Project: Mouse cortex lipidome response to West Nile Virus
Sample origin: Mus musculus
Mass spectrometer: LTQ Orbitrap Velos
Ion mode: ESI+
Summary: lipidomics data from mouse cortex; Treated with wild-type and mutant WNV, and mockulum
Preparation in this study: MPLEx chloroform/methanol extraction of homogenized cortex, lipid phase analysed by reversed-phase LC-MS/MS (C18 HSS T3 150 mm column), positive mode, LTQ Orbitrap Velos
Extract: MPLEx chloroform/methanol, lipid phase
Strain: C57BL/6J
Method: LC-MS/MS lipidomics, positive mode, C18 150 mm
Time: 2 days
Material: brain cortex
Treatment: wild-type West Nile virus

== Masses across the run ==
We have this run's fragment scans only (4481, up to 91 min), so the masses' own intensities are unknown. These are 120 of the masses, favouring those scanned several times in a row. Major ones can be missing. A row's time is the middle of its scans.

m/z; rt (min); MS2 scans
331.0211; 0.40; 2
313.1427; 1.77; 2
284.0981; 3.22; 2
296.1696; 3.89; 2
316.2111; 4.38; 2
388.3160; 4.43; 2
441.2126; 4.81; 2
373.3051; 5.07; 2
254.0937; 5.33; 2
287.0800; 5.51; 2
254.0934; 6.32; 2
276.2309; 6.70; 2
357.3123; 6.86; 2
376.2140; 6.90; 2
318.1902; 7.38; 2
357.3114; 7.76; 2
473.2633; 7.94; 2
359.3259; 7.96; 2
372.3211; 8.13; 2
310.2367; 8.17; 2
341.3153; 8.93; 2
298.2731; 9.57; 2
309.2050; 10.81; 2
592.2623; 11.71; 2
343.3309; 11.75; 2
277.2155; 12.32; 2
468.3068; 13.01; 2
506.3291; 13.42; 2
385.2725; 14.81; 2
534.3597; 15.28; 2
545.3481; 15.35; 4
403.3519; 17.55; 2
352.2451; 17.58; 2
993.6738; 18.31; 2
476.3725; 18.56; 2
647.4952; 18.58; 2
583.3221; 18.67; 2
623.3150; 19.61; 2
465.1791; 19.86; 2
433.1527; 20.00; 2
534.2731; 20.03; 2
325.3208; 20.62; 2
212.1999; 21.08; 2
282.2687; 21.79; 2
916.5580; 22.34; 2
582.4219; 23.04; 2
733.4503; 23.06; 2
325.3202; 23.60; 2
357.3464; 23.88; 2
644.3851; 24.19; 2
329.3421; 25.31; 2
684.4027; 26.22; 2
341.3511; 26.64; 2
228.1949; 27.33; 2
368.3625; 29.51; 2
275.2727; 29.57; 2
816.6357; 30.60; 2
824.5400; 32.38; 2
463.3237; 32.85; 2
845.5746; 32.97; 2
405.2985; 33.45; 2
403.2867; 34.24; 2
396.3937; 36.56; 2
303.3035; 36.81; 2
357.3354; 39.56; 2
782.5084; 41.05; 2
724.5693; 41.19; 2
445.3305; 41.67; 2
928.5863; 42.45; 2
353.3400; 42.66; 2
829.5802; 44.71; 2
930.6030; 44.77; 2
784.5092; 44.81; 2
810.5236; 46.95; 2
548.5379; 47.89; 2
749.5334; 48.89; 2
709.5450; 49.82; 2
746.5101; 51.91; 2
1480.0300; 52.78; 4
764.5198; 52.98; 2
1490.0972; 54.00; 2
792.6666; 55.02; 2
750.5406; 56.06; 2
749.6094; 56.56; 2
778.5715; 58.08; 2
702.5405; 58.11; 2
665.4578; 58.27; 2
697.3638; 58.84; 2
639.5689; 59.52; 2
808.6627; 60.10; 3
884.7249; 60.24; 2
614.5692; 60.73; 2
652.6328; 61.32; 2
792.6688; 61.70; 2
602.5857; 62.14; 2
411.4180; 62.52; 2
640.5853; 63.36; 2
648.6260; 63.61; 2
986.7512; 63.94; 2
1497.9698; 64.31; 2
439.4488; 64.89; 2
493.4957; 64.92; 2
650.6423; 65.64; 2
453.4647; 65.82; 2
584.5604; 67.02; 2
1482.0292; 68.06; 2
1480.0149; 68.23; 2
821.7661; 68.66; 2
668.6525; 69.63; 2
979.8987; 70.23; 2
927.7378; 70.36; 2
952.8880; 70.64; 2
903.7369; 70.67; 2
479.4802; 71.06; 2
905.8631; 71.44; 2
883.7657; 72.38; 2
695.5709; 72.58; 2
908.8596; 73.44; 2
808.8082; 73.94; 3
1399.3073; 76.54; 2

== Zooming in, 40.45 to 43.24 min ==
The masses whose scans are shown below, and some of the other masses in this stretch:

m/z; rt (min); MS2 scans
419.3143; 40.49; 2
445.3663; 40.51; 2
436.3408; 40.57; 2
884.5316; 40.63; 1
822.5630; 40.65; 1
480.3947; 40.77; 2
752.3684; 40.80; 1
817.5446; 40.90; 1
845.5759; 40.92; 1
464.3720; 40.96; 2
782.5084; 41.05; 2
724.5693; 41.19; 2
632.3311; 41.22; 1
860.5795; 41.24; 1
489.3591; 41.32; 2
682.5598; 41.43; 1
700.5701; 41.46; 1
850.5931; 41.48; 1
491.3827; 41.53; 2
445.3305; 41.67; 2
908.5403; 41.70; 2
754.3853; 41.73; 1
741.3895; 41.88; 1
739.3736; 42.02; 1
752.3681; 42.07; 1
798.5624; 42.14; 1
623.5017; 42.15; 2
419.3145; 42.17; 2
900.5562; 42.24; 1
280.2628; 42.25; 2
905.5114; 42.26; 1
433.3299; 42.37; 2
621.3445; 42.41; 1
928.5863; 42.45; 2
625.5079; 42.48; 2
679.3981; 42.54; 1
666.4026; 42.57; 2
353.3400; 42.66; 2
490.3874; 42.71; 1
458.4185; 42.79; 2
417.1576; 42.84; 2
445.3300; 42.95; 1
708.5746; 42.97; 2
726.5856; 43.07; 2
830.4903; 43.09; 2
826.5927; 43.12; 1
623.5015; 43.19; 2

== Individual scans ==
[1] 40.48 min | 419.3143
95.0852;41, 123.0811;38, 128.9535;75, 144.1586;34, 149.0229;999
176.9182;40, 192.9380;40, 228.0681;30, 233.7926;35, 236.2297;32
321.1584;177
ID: C26H43O4+; most likely C26H42O4 as [M+H]+. No structure assigned. Estimated probability 0.85. Class: Benzene and substituted derivatives.
Structure candidates for C26H42O4 [M+H]+, most likely first: 0.27 Diisononyl phthalate, CC(C)CCCCCCOC(=O)c1ccccc1C(=O)OCCCCCCC(C)C; 0.07 Octyl decyl phthalate, CCCCCCCCCCOC(=O)c1ccccc1C(=O)OCCCCCCCC; 0.05 2-(16-methylheptadecoxycarbonyl)benzoic acid, CC(C)CCCCCCCCCCCCCCCOC(=O)c1ccccc1C(=O)O; 0.05 Dinonyl phthalate, CCCCCCCCCOC(=O)c1ccccc1C(=O)OCCCCCCCCC; 0.05 2-octadecoxycarbonylbenzoic acid, CCCCCCCCCCCCCCCCCCOC(=O)c1ccccc1C(=O)O; 0.51 something else
Fragment ions: m/z 95.0852 C7H11+; m/z 149.0229 C8H5O3+

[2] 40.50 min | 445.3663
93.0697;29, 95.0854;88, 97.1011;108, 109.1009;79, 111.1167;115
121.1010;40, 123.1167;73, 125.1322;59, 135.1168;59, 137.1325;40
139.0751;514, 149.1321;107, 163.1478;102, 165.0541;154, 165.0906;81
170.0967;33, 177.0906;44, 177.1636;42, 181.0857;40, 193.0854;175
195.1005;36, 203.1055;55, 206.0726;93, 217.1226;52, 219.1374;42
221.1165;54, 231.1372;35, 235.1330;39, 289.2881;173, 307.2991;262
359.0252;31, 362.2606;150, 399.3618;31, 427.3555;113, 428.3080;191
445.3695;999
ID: Composition C29H49O3+; not identified further. Estimated probability 0.91.
Fragment ions: m/z 93.0697 C7H9+; m/z 95.0854 C7H11+; m/z 97.1011 C7H13+; m/z 109.1009 C8H13+; m/z 111.1167 C8H15+; m/z 121.1010 C9H13+; m/z 123.1167 C9H15+; m/z 125.1322 C9H17+; m/z 135.1168 C10H15+; m/z 137.1325 C10H17+; m/z 139.0751 C8H11O2+; m/z 149.1321 C11H17+; m/z 163.1478 C12H19+; m/z 165.0541 C9H9O3+; m/z 165.0906 C10H13O2+; m/z 177.0906 C11H13O2+; m/z 177.1636 C13H21+; m/z 181.0857 C10H13O3+; m/z 193.0854 C11H13O3+; m/z 195.1005 C11H15O3+; m/z 203.1055 C13H15O2+; m/z 217.1226 C14H17O2+; m/z 219.1374 C14H19O2+; m/z 221.1165 C13H17O3+; m/z 231.1372 C15H19O2+; m/z 235.1330 C14H19O3+; m/z 289.2881 C21H37+; m/z 307.2991 C21H39O+; m/z 399.3618 C28H47O+; m/z 427.3555 C29H47O2+; m/z 445.3695 C29H49O3+ (precursor)

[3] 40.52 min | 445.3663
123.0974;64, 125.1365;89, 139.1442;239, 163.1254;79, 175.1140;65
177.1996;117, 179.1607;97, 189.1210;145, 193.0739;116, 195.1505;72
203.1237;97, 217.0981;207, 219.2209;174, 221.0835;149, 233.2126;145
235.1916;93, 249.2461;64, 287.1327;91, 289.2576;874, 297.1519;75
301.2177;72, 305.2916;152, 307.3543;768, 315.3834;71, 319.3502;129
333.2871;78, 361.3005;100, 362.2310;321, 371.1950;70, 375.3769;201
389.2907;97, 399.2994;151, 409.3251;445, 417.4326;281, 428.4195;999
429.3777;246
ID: Tentative composition C29H49O3+. This scan alone may not settle the call. Much of the strong signal is not assigned to this ion.

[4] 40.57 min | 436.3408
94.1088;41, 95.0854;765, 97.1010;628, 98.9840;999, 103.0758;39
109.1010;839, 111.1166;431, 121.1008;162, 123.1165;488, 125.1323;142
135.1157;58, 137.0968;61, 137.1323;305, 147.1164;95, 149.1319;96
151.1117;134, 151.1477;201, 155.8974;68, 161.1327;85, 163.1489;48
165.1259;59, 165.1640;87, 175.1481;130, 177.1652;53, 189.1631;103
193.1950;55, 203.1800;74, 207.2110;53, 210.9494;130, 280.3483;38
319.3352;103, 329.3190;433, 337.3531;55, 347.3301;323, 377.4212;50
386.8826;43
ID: Tentative composition C26H46NO4+. This scan alone may not settle the call. Estimated probability 0.69.
Structure candidates for C26H42O4 [M+NH4]+, most likely first: 0.21 Maxacalcitol, C=C1C(=CC=C2CCCC3(C)C2CCC3C(C)OCCC(C)(C)O)CC(O)CC1O; 0.79 something else
Fragment ions: m/z 95.0854 C7H11+; m/z 97.1010 C7H13+; m/z 109.1010 C8H13+; m/z 111.1166 C8H15+; m/z 121.1008 C9H13+; m/z 123.1165 C9H15+; m/z 125.1323 C9H17+; m/z 135.1157 C10H15+; m/z 137.0968 C9H13O+; m/z 137.1323 C10H17+; m/z 147.1164 C11H15+; m/z 149.1319 C11H17+; m/z 151.1117 C10H15O+; m/z 151.1477 C11H19+; m/z 161.1327 C12H17+; m/z 163.1489 C12H19+; m/z 165.1640 C12H21+; m/z 175.1481 C13H19+; m/z 189.1631 C14H21+; m/z 193.1950 C14H25+; m/z 203.1800 C15H23+; m/z 207.2110 C15H27+; m/z 319.3352 C23H43+; m/z 329.3190 C24H41+; m/z 347.3301 C24H43O+

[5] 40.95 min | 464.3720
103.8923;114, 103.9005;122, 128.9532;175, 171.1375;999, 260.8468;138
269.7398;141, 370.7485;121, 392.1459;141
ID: C28H50NO4+; most likely C28H46O4 as [M+NH4]+. No structure assigned. Estimated probability 0.70. Class: Steroids and steroid derivatives.
Fragment ions: m/z 171.1375 C10H19O2+

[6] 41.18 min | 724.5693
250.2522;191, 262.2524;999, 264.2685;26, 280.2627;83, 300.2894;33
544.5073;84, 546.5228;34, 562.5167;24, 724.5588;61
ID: A weak lead: HexCer 36:3;O2, C42H77NO8, [M+H]+. Estimated probability 0.64.
Fragment ions: m/z 250.2522 C17H32N+; m/z 262.2524 C18H32N+; m/z 280.2627 C18H34NO+; m/z 544.5073 C36H66NO2+

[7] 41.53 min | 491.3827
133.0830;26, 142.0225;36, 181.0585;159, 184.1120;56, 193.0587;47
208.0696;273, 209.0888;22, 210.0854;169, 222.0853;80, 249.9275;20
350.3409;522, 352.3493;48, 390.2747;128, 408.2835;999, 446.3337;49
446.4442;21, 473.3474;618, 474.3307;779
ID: Tentative composition C29H51N2O4+. This scan alone may not settle the call. Much of the strong signal is not assigned to this ion.

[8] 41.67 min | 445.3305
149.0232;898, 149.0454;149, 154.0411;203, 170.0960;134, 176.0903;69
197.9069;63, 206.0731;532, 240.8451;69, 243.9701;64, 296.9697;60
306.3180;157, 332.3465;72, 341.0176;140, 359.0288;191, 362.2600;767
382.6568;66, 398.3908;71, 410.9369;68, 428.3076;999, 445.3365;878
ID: Low-mass fragments fit 170.0960 C12H12N+, 149.0454 C6H5N4O+. Formula: undetermined. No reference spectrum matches.

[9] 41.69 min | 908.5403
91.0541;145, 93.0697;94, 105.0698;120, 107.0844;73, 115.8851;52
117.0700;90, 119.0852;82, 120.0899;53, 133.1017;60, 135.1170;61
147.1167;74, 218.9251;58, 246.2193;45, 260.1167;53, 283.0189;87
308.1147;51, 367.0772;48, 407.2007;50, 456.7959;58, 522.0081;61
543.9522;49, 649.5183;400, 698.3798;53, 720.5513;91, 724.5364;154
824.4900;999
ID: Low-mass fragments fit 147.1167 C11H15+, 135.1170 C10H15+, 133.1017 C10H13+, 119.0852 C9H11+, 117.0700 C9H9+, 105.0698 C8H9+, 93.0697 C7H9+, 91.0541 C7H7+. Formula: undetermined. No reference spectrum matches.

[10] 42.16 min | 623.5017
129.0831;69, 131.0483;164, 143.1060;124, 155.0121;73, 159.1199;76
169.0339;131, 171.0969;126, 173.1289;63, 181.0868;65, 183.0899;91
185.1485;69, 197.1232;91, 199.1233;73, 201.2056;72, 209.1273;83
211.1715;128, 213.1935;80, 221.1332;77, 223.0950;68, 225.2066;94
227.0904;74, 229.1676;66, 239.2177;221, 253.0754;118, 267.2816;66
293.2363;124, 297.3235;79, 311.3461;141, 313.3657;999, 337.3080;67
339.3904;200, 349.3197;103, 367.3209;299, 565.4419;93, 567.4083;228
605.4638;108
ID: Composition C41H67O4+; not identified further. This scan alone may not settle the call. Much of the strong signal is not assigned to this ion.

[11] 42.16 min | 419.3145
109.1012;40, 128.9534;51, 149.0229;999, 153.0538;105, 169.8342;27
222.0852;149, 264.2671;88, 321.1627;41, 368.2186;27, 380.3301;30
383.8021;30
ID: C26H43O4+; most likely C26H42O4 as [M+H]+. No structure assigned. Estimated probability 0.74. Class: Benzene and substituted derivatives.
Structure candidates for C26H42O4 [M+H]+, most likely first: 0.18 Diisononyl phthalate, CC(C)CCCCCCOC(=O)c1ccccc1C(=O)OCCCCCCC(C)C; 0.06 Octyl decyl phthalate, CCCCCCCCCCOC(=O)c1ccccc1C(=O)OCCCCCCCC; 0.04 2-O-(5-methylhexyl) 1-O-undecyl benzene-1,2-dicarboxylate, CCCCCCCCCCCOC(=O)c1ccccc1C(=O)OCCCCC(C)C; 0.04 1-O-dodecyl 2-O-(4-methylpentyl) benzene-1,2-dicarboxylate, CCCCCCCCCCCCOC(=O)c1ccccc1C(=O)OCCCC(C)C; 0.04 Dinonyl phthalate, CCCCCCCCCOC(=O)c1ccccc1C(=O)OCCCCCCCCC; 0.64 something else
Fragment ions: m/z 149.0229 C8H5O3+; m/z 153.0538 C8H9O3+

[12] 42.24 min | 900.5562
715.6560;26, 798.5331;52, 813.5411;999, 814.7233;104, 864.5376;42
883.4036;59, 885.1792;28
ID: Composition C47H83NO13P+; not identified further. Estimated probability 0.96. Class: Glycerophospholipids. This ion alone may not settle the call.
Fragment ions: m/z 813.5411 C47H75NO10+•; m/z 864.5376 C47H79NO11P+

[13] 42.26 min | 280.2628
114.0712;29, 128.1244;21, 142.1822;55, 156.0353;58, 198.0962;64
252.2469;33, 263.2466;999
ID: Composition C18H34NO+; not identified further. This scan alone may not settle the call. Much of the strong signal is not assigned to this ion.

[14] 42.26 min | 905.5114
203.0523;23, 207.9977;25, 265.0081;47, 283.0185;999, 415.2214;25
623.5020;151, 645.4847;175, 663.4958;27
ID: Lipid PI 38:6 (C47H79O13P, [M+Na]+); chains and positions are not fixed. Estimated probability 0.98.
Fragment ions: m/z 265.0081 C6H11NaO8P+; m/z 283.0185 C6H13NaO9P+

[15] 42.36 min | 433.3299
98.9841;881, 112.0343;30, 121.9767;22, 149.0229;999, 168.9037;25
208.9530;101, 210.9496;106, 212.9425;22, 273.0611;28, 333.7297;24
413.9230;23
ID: Tentative composition C27H45O4+. Much of the strong signal is not assigned to this ion.

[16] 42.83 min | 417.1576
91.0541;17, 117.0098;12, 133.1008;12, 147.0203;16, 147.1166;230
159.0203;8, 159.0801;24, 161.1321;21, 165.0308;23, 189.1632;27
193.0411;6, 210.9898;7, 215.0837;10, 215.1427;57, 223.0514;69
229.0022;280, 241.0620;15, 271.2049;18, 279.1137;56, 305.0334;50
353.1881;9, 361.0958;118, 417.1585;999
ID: Tentatively CC(C)(C)c1ccc(OP2OCC3(COP(O)OC3)CO2)c(C(C)(C)C)c1 or a related isomer (C19H30O6P2, [M+H]+). Estimated probability 0.51.
Structure candidates for C19H30O6P2 [M+H]+, most likely first: 0.35 CC(C)(C)c1ccc(OP2OCC3(COP(O)OC3)CO2)c(C(C)(C)C)c1; 0.65 something else
Fragment ions: m/z 91.0541 C7H7+; m/z 133.1008 C10H13+; m/z 147.0203 C5H8O3P+; m/z 147.1166 C11H15+; m/z 159.0801 C11H11O+; m/z 161.1321 C12H17+; m/z 189.1632 C14H21+; m/z 215.1427 C15H19O+; m/z 223.0514 C11H12O3P+; m/z 229.0022 C5H11O6P2+; m/z 279.1137 C15H20O3P+; m/z 305.0334 C11H15O6P2+; m/z 361.0958 C15H23O6P2+; m/z 417.1585 C19H31O6P2+ (precursor)

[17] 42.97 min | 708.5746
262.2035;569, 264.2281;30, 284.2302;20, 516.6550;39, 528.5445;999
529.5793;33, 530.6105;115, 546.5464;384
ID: Composition C42H78NO7+; not identified further. This scan alone may not settle the call.

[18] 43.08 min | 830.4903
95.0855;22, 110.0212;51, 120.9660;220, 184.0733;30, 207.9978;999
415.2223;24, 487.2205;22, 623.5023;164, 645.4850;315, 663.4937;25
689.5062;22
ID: C44H74NNaO10P+; most likely C44H74NO10P as [M+Na]+. No structure assigned. Estimated probability 0.80. Class: Glycerophospholipids.
Fragment ions: m/z 110.0212 C3H5NNaO2+; m/z 207.9978 C3H8NNaO6P+

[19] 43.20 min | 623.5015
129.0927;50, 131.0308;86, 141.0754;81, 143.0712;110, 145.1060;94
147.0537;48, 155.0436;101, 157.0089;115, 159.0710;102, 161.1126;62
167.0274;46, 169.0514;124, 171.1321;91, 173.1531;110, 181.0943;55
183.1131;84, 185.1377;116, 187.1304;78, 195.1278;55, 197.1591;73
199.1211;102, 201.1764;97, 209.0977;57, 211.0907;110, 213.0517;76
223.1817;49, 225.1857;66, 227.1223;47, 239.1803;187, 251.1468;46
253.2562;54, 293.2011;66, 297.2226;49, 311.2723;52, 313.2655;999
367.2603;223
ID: Composition C41H67O4+; not identified further. This scan alone may not settle the call. Much of the strong signal is not assigned to this ion.

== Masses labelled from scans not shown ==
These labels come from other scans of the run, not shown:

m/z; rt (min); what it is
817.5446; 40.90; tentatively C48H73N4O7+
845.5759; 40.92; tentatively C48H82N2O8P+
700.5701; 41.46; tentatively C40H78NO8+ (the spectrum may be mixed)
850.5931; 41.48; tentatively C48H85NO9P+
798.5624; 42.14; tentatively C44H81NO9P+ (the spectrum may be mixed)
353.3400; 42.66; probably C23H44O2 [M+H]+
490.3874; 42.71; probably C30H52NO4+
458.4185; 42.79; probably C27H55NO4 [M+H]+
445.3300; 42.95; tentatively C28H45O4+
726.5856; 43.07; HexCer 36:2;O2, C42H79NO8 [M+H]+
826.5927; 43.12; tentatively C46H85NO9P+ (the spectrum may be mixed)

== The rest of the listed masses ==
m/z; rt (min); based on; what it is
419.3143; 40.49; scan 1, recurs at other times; probably C26H42O4 [M+H]+ (perhaps background, or a peak's tail)
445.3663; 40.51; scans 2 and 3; C29H49O3+
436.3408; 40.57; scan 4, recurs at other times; tentatively C26H46NO4+ (perhaps background, or a peak's tail)
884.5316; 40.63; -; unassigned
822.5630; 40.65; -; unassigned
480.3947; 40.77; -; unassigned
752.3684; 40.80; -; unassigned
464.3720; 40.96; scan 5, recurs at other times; probably C28H46O4 [M+NH4]+ (perhaps background, or a peak's tail)
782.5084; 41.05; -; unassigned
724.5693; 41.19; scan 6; tentatively HexCer 36:3;O2, C42H77NO8 [M+H]+
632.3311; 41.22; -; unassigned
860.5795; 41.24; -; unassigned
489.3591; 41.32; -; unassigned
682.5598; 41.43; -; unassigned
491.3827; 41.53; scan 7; tentatively C29H51N2O4+ (the spectrum may be mixed)
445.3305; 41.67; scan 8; unassigned
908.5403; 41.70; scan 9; unassigned
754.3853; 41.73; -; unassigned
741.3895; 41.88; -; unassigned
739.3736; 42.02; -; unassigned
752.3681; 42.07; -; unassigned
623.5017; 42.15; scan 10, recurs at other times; probably C41H67O4+ (the spectrum may be mixed) (perhaps background, or a peak's tail)
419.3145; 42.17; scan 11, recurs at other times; probably C26H42O4 [M+H]+ (perhaps background, or a peak's tail)
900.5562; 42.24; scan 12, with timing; probably [M+NH4]+ of the molecule that gives 905.5114 (PI 38:6)
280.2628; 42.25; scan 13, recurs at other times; probably C18H34NO+ (the spectrum may be mixed) (perhaps background, or a peak's tail)
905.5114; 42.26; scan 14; PI 38:6, C47H79O13P [M+Na]+
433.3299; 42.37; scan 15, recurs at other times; tentatively C27H45O4+ (the spectrum may be mixed) (perhaps background, or a peak's tail)
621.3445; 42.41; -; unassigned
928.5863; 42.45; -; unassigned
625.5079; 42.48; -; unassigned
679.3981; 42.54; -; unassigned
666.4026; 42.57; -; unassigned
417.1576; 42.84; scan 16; tentatively CC(C)(C)c1ccc(OP2OCC3(COP(O)OC3)CO2)c(C(C)(C)C)c1 or an isomer, C19H30O6P2 [M+H]+, usually a lab contaminant
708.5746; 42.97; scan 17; probably C42H78NO7+
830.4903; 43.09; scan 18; probably C44H74NO10P [M+Na]+
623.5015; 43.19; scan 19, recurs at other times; probably C41H67O4+ (the spectrum may be mixed) (perhaps background, or a peak's tail)

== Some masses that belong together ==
- At 42.26 min, 2 masses probably come from one molecule, PI 38:6 (C47H79O13P): 905.5114 [M+Na]+ and 900.5562 [M+NH4]+.